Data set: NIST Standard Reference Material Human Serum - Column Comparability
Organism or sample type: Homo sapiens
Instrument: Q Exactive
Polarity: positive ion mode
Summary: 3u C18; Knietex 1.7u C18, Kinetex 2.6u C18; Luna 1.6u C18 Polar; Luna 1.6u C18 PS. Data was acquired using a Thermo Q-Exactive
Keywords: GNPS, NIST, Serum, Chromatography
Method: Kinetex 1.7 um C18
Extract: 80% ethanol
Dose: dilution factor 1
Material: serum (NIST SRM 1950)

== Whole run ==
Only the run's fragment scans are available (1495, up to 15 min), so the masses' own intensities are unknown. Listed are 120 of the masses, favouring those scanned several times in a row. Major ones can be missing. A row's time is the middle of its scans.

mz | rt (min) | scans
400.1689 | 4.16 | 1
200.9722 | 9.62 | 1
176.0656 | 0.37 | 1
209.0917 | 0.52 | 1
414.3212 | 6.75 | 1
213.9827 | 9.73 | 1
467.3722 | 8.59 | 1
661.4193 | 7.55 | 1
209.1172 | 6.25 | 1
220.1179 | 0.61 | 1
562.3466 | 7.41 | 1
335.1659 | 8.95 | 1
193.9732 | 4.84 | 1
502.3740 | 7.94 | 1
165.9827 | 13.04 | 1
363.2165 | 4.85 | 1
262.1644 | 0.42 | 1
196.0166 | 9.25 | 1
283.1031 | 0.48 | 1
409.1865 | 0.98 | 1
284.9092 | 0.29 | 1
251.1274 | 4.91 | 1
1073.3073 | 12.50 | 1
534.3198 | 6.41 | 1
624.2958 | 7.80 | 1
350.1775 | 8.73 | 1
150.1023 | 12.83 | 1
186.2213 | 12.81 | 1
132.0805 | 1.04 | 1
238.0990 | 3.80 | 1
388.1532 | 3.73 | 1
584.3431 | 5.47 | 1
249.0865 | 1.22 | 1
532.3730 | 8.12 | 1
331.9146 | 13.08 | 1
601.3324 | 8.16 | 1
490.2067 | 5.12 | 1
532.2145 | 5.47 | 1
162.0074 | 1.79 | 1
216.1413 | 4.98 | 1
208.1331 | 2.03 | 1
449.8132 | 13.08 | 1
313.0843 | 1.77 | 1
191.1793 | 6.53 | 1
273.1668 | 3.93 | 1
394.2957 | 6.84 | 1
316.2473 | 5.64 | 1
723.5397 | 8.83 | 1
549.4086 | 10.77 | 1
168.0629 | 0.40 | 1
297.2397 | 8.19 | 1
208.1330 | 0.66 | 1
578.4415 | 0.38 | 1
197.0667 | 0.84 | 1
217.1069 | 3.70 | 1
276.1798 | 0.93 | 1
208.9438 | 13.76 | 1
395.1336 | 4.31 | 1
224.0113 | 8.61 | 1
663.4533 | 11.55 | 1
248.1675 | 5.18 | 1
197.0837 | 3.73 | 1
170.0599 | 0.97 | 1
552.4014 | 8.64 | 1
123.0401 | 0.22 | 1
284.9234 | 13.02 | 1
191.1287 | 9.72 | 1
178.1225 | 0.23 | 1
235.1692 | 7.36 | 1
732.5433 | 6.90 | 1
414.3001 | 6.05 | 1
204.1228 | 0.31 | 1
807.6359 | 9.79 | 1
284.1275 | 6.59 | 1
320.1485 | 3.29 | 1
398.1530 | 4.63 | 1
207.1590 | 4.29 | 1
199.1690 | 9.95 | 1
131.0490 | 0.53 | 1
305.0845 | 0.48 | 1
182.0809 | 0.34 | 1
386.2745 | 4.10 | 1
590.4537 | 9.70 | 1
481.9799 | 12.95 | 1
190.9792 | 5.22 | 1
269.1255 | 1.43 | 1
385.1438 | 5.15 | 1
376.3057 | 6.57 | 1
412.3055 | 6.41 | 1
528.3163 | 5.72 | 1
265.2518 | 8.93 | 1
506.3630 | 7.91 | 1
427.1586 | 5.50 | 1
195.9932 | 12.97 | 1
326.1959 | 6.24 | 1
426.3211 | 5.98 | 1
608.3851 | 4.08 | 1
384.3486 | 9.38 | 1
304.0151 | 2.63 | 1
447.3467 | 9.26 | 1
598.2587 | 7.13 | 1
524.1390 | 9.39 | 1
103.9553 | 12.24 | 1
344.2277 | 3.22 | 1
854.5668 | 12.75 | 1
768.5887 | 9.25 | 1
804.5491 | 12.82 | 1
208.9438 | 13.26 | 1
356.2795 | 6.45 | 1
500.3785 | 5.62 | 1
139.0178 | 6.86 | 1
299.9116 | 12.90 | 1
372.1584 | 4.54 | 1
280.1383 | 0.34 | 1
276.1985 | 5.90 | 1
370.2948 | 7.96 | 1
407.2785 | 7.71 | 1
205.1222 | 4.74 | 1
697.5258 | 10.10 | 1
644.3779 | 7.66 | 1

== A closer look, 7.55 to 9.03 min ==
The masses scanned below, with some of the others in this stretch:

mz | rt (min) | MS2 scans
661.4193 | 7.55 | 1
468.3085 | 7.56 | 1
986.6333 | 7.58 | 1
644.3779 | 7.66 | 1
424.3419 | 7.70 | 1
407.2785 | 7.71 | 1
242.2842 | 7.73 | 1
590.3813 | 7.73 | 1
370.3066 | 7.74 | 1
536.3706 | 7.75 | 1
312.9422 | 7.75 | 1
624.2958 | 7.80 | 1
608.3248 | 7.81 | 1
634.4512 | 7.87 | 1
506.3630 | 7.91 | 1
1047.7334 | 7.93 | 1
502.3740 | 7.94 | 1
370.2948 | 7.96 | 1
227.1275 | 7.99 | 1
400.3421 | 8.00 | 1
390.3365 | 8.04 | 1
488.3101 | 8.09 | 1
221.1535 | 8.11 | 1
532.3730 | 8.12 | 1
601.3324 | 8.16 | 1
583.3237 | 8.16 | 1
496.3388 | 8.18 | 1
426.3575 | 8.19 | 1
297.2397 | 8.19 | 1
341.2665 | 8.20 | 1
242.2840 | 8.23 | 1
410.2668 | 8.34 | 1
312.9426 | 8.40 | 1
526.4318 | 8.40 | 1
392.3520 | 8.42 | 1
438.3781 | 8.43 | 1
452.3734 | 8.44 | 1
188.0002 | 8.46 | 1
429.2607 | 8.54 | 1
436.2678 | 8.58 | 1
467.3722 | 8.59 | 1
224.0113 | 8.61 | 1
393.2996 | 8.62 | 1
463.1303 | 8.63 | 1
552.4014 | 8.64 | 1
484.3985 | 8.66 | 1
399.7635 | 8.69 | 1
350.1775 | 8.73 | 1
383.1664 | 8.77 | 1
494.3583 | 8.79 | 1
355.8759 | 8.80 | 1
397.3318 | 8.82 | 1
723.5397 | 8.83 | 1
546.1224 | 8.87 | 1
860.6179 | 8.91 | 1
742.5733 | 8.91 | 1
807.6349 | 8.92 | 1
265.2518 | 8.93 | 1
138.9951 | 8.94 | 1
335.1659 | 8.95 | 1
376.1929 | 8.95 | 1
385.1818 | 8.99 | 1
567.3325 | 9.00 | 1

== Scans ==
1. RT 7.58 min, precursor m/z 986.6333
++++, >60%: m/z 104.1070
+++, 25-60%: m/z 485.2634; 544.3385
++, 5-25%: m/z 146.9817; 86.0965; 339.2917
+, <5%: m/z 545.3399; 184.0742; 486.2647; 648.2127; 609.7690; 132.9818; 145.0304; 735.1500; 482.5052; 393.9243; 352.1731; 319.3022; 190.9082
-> Fragments with one fitting formula: 104.1070 C5H14NO+, 86.0965 C5H12N+.

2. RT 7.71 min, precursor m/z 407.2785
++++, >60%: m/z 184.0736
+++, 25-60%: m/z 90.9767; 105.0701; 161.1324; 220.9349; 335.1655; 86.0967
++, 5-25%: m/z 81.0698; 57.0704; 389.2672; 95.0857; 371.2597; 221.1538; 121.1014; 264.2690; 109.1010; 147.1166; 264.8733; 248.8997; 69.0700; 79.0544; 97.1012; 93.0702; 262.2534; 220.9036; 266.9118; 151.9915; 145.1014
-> Precursor loses H2O to 389.2672. Fragments with one fitting formula: 161.1324 C12H17+, 147.1166 C11H15+, 145.1014 C11H13+, 121.1014 C9H13+, 109.1010 C8H13+, 105.0701 C8H9+, 97.1012 C7H13+, 95.0857 C7H11+, 93.0702 C7H9+, 86.0967 C5H12N+, 81.0698 C6H9+, 79.0544 C6H7+, 69.0700 C5H9+, 57.0704 C4H9+.

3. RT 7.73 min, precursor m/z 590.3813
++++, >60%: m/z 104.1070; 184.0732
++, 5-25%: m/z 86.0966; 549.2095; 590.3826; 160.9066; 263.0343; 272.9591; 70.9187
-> Ion C30H57NO8P+, likely [M+H]+ of C30H56NO8P; structure open. (p = 0.78). Class: Glycerophospholipids.
Peaks:
- m/z 86.0966 C5H12N+
- m/z 104.1070 C5H14NO+
- m/z 184.0732 C5H15NO4P+
- m/z 590.3826 C30H57NO8P+ precursor

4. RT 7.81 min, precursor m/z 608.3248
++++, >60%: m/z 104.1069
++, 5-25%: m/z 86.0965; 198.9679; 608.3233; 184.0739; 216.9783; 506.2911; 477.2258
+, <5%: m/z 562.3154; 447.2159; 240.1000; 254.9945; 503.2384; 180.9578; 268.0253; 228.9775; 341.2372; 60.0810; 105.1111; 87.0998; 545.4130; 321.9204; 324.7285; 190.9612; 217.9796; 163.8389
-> Fragments with one fitting formula: 104.1069 C5H14NO+, 86.0965 C5H12N+.

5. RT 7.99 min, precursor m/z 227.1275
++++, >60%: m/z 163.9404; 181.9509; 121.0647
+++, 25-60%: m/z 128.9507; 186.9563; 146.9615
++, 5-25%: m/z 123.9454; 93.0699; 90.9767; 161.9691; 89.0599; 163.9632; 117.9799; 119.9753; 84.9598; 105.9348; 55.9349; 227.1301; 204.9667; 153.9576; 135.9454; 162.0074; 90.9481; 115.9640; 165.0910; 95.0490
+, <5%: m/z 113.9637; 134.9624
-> Best ion formula, uncertain: C12H19O4+. This spectrum alone may not be enough to confirm it. Much of the strong signal is not assigned to this ion.

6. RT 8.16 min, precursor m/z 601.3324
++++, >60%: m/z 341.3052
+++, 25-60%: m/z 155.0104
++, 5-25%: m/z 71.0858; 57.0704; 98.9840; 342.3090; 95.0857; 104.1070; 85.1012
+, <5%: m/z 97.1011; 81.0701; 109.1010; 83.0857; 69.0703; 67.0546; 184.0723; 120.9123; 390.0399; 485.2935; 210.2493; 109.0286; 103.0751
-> A weak lead: LPI 18:0, C27H53O12P, [M+H]+. (p = 0.62).
Peaks:
- m/z 57.0704 C4H9+
- m/z 71.0858 C5H11+
- m/z 81.0701 C6H9+
- m/z 85.1012 C6H13+
- m/z 95.0857 C7H11+
- m/z 97.1011 C7H13+
- m/z 98.9840 H4O4P+
- m/z 155.0104 C3H8O5P+
- m/z 341.3052 C21H41O3+

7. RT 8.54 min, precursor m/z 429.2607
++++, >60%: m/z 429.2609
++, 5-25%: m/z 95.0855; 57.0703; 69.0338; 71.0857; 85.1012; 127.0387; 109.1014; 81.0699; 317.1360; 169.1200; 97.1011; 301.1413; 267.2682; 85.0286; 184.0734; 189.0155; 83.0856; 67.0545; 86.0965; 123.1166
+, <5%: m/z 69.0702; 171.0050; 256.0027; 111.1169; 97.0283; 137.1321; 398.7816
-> Fragments with one fitting formula: 137.1321 C10H17+, 127.0387 C6H7O3+, 123.1166 C9H15+, 111.1169 C8H15+, 109.1014 C8H13+, 97.1011 C7H13+, 97.0283 C5H5O2+, 95.0855 C7H11+, 86.0965 C5H12N+, 85.1012 C6H13+, 85.0286 C4H5O2+, 83.0856 C6H11+, 81.0699 C6H9+, 71.0857 C5H11+, 69.0702 C5H9+, 69.0338 C4H5O+, 67.0545 C5H7+, 57.0703 C4H9+.

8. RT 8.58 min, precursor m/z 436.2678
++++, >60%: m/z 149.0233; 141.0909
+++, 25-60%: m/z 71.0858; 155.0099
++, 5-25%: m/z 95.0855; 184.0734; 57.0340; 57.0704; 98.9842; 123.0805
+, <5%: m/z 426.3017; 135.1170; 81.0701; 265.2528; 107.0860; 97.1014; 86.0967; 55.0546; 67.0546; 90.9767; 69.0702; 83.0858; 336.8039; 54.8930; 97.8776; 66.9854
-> Best ion formula, uncertain: C24H38NO6+. (p = 0.70). Class: Benzene and substituted derivatives.
Peaks:
- m/z 57.0340 C3H5O+
- m/z 57.0704 C4H9+
- m/z 71.0858 C5H11+
- m/z 81.0701 C6H9+
- m/z 95.0855 C7H11+
- m/z 107.0860 C8H11+
- m/z 123.0805 C8H11O+
- m/z 135.1170 C10H15+
- m/z 141.0909 C8H13O2+
- m/z 149.0233 C8H5O3+
- m/z 265.2528 C18H33O+

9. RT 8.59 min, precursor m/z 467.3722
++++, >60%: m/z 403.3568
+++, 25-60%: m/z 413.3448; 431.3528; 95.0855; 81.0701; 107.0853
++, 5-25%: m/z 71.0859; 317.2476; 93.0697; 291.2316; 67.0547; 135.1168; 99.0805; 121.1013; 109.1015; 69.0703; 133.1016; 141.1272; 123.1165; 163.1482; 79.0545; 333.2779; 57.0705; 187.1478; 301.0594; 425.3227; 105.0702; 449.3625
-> Best ion formula, uncertain: C28H51O5+. (p = 0.86).
Peaks:
- m/z 57.0705 C4H9+
- m/z 67.0547 C5H7+
- m/z 69.0703 C5H9+
- m/z 71.0859 C5H11+
- m/z 79.0545 C6H7+
- m/z 81.0701 C6H9+
- m/z 93.0697 C7H9+
- m/z 95.0855 C7H11+
- m/z 99.0805 C6H11O+
- m/z 105.0702 C8H9+
- m/z 107.0853 C8H11+
- m/z 109.1015 C8H13+
- m/z 121.1013 C9H13+
- m/z 123.1165 C9H15+
- m/z 133.1016 C10H13+
- m/z 135.1168 C10H15+
- m/z 141.1272 C9H17O+
- m/z 163.1482 C12H19+
- m/z 187.1478 C14H19+
- m/z 291.2316 C19H31O2+
- m/z 333.2779 C22H37O2+
- m/z 403.3568 C27H47O2+
- m/z 431.3528 C28H47O3+
- m/z 449.3625 C28H49O4+

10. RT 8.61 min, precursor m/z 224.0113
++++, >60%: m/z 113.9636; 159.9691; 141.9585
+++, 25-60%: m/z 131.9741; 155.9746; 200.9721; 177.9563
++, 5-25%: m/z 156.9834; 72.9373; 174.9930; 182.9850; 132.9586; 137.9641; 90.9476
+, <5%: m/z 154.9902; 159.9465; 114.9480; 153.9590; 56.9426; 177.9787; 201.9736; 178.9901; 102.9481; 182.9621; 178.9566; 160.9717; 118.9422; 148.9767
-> Likely inorganic or metal-containing ion. (p = 0.80)

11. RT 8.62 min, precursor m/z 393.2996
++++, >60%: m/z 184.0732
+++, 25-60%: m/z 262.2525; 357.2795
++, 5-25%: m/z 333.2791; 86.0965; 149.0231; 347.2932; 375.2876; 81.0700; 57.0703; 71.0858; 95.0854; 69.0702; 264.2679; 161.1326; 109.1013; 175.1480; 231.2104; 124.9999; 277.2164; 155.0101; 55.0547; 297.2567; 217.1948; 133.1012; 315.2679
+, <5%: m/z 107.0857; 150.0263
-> Precursor loses 2 H2O to 357.2795, CH2O2 to 347.2932, C2H4O2 to 333.2791. Fragments with one fitting formula: 161.1326 C12H17+, 133.1012 C10H13+, 109.1013 C8H13+, 95.0854 C7H11+, 86.0965 C5H12N+, 81.0700 C6H9+, 71.0858 C5H11+, 69.0702 C5H9+, 57.0703 C4H9+, 55.0547 C4H7+.

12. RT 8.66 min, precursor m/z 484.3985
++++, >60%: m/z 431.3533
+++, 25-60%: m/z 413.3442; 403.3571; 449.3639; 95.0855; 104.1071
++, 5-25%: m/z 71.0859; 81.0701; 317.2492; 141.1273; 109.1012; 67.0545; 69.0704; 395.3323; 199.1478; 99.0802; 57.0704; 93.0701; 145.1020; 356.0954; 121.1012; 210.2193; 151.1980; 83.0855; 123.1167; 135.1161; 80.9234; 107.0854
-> Best ion formula, uncertain: C28H54NO5+. (p = 0.90).
Peaks:
- m/z 57.0704 C4H9+
- m/z 67.0545 C5H7+
- m/z 69.0704 C5H9+
- m/z 71.0859 C5H11+
- m/z 81.0701 C6H9+
- m/z 83.0855 C6H11+
- m/z 93.0701 C7H9+
- m/z 95.0855 C7H11+
- m/z 99.0802 C6H11O+
- m/z 107.0854 C8H11+
- m/z 109.1012 C8H13+
- m/z 121.1012 C9H13+
- m/z 123.1167 C9H15+
- m/z 135.1161 C10H15+
- m/z 141.1273 C9H17O+
- m/z 145.1020 C11H13+
- m/z 199.1478 C15H19+
- m/z 395.3323 C28H43O+
- m/z 403.3571 C27H47O2+
- m/z 431.3533 C28H47O3+
- m/z 449.3639 C28H49O4+

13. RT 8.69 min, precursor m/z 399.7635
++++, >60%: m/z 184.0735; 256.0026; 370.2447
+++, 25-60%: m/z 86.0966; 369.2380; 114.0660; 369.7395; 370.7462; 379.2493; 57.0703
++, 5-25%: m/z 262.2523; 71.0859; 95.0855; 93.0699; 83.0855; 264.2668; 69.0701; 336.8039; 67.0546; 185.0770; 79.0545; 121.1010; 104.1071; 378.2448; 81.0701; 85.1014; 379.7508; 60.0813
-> Fragments with one fitting formula: 121.1010 C9H13+, 114.0660 C4H8N3O+, 104.1071 C5H14NO+, 95.0855 C7H11+, 93.0699 C7H9+, 86.0966 C5H12N+, 85.1014 C6H13+, 83.0855 C6H11+, 81.0701 C6H9+, 79.0545 C6H7+, 71.0859 C5H11+, 69.0701 C5H9+, 67.0546 C5H7+, 60.0813 C3H10N+, 57.0703 C4H9+.

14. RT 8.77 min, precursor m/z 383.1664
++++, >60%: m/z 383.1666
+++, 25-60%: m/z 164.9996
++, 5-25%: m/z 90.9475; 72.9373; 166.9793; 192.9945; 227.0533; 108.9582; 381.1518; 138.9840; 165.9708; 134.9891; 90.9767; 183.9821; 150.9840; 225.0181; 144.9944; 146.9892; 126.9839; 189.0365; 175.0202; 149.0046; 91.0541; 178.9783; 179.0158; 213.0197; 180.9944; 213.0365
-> Probably not a sample metabolite as such: iron adduct ion, FeC14H35N2O4S+. (p = 0.58)

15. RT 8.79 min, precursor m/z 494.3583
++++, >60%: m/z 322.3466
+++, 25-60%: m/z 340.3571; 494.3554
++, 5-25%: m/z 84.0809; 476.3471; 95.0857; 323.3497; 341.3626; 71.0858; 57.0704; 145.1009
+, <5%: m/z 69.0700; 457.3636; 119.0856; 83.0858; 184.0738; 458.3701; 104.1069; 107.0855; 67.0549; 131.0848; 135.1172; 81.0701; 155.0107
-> Probably LPE O-20:1, C25H52NO6P, as [M+H]+. (p = 0.86).
Peaks:
- m/z 57.0704 C4H9+
- m/z 69.0700 C5H9+
- m/z 71.0858 C5H11+
- m/z 83.0858 C6H11+
- m/z 84.0809 C5H10N+
- m/z 95.0857 C7H11+
- m/z 104.1069 C5H14NO+
- m/z 119.0856 C9H11+
- m/z 145.1009 C11H13+
- m/z 184.0738 C5H15NO4P+
- m/z 322.3466 C22H44N+
- m/z 340.3571 C22H46NO+
- m/z 494.3554 C25H53NO6P+ precursor

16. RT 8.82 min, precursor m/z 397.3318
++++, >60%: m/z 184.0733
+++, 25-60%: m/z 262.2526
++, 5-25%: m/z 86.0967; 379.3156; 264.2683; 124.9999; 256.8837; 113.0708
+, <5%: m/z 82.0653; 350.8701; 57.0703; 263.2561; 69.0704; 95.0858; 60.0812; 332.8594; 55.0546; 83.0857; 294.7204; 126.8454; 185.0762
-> Fragments with one fitting formula: 113.0708 C5H9N2O+, 86.0967 C5H12N+.

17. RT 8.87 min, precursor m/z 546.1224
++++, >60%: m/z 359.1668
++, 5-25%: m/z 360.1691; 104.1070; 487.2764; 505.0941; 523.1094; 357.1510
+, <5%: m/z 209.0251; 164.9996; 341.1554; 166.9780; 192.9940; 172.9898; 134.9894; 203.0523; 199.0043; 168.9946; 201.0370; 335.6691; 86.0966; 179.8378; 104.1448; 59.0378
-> Tentative formulas, best first: C15H31N3NaO13P2+ 0.57. The first would be C15H31N3O13P2 as [M+Na]+. Under C15H31N3NaO13P2+: assigned ions: 505.0941 C13H28N2NaO13P2+, 359.1668 C12H27N2O10+, 357.1510 C12H25N2O10+, 104.1070 C5H14NO+.

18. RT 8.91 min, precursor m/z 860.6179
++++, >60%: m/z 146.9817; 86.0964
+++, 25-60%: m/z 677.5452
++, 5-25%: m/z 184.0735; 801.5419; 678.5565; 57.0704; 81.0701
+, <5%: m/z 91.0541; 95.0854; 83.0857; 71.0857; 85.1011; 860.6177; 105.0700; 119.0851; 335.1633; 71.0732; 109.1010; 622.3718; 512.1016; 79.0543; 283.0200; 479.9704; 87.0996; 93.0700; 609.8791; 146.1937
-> Best ion formula, uncertain: C48H88NNaO8P+. (p = 0.61).
Peaks:
- m/z 57.0704 C4H9+
- m/z 81.0701 C6H9+
- m/z 86.0964 C5H12N+
- m/z 91.0541 C7H7+
- m/z 146.9817 C2H5NaO4P+
- m/z 801.5419 C45H79NaO8P+
- m/z 860.6177 C48H88NNaO8P+ precursor

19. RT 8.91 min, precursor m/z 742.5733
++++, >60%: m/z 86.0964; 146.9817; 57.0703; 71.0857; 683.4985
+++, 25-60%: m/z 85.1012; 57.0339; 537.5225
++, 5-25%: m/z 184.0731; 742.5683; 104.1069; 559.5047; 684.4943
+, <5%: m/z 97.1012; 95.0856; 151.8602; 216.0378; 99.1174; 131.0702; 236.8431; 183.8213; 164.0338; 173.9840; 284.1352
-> Ion C40H82NNaO7P+, likely [M+Na]+ of C40H82NO7P; structure open. (p = 0.86). Class: Glycerophospholipids.
Peaks:
- m/z 57.0339 C3H5O+
- m/z 57.0703 C4H9+
- m/z 71.0857 C5H11+
- m/z 85.1012 C6H13+
- m/z 86.0964 C5H12N+
- m/z 95.0856 C7H11+
- m/z 97.1012 C7H13+
- m/z 99.1174 C7H15+
- m/z 104.1069 C5H14NO+
- m/z 131.0702 C6H11O3+
- m/z 146.9817 C2H5NaO4P+
- m/z 537.5225 C35H69O3+
- m/z 559.5047 C35H68NaO3+
- m/z 683.4985 C37H73NaO7P+
- m/z 684.4943 C36H72NNaO7P+
- m/z 742.5683 C40H82NNaO7P+ precursor

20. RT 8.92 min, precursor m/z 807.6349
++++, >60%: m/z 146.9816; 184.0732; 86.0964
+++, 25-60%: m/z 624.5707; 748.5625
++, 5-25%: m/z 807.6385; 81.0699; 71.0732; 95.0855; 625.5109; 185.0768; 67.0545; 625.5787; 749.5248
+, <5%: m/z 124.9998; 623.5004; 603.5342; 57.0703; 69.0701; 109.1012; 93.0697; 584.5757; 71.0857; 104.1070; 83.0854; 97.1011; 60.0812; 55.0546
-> Best ion formula, uncertain: C45H89N2NaO6P+. (p = 0.61).
Peaks:
- m/z 67.0545 C5H7+
- m/z 81.0699 C6H9+
- m/z 86.0964 C5H12N+
- m/z 95.0855 C7H11+
- m/z 146.9816 C2H5NaO4P+
- m/z 748.5625 C42H80NNaO6P+
- m/z 807.6385 C45H89N2NaO6P+ precursor

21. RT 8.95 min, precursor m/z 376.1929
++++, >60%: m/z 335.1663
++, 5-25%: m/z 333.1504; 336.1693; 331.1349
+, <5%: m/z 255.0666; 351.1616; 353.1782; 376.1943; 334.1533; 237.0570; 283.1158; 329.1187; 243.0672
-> Tentative formulas, best first: C21H30NO3S+ 0.19.

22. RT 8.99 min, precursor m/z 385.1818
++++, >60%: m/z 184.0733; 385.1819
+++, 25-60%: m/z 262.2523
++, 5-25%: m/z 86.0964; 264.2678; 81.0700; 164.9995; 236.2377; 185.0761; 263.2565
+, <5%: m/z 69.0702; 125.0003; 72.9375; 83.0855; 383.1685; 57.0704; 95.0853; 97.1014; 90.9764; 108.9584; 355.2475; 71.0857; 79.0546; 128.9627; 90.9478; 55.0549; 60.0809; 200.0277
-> Fragments with one fitting formula: 86.0964 C5H12N+, 81.0700 C6H9+.

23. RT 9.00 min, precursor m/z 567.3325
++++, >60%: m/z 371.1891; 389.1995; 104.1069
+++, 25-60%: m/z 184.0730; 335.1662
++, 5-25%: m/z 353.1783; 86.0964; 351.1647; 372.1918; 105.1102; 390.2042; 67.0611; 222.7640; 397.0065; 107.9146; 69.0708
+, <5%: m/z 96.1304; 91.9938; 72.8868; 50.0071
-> Fragments with one fitting formula: 104.1069 C5H14NO+, 86.0964 C5H12N+.

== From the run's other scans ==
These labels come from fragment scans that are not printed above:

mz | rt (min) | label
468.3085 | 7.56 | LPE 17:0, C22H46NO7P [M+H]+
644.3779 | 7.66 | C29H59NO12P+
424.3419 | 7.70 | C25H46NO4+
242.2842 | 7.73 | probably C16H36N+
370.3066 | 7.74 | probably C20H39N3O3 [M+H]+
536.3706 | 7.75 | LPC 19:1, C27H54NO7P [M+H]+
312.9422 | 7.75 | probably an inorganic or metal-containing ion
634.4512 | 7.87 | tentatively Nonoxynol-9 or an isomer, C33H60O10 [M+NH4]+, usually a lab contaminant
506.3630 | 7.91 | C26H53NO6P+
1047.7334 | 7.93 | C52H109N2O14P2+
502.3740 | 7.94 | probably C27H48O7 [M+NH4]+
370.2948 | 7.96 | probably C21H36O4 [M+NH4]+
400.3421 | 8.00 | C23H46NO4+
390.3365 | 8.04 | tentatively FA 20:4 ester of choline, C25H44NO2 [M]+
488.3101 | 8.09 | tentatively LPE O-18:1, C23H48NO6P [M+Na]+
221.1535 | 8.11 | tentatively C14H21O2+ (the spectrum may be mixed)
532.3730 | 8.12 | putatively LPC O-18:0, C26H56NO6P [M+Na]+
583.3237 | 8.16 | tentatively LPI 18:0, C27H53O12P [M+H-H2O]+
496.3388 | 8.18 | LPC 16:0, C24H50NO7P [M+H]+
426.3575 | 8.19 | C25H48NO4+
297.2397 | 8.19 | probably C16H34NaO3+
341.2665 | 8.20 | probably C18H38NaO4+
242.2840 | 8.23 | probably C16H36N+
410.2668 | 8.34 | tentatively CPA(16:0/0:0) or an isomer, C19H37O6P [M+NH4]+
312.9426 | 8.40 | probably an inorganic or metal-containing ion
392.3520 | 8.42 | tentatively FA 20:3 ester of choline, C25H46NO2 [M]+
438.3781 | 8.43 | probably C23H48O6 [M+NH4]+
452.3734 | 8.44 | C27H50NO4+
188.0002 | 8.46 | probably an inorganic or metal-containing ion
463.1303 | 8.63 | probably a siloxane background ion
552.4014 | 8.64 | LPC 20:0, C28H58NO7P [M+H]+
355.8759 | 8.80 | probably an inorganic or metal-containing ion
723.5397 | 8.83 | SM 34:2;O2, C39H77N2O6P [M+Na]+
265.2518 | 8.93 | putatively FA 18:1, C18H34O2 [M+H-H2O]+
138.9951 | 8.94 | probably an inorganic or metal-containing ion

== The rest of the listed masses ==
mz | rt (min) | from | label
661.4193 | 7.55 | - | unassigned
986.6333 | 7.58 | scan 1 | unassigned
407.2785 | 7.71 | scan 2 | unassigned
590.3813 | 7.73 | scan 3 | probably C30H56NO8P [M+H]+
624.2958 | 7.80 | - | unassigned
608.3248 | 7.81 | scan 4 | unassigned
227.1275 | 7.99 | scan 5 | tentatively C12H19O4+ (the spectrum may be mixed)
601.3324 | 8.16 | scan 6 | tentatively LPI 18:0, C27H53O12P [M+H]+
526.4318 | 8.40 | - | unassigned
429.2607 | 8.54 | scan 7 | unassigned
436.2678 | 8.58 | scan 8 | tentatively C24H38NO6+
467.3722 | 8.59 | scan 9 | tentatively C28H51O5+
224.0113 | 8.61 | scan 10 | probably an inorganic or metal-containing ion
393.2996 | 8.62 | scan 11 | unassigned
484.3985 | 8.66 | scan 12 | tentatively C28H54NO5+
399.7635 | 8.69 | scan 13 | unassigned
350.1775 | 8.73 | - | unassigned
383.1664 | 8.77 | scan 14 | probably an iron adduct ion
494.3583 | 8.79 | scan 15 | likely LPE O-20:1, C25H52NO6P [M+H]+
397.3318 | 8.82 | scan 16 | unassigned
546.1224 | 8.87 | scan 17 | unassigned
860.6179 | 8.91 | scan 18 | tentatively C48H88NNaO8P+
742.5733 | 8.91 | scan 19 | probably C40H82NO7P [M+Na]+
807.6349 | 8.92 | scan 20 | tentatively C45H89N2NaO6P+
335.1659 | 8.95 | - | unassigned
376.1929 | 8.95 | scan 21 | unassigned
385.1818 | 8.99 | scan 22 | unassigned
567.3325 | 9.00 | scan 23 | unassigned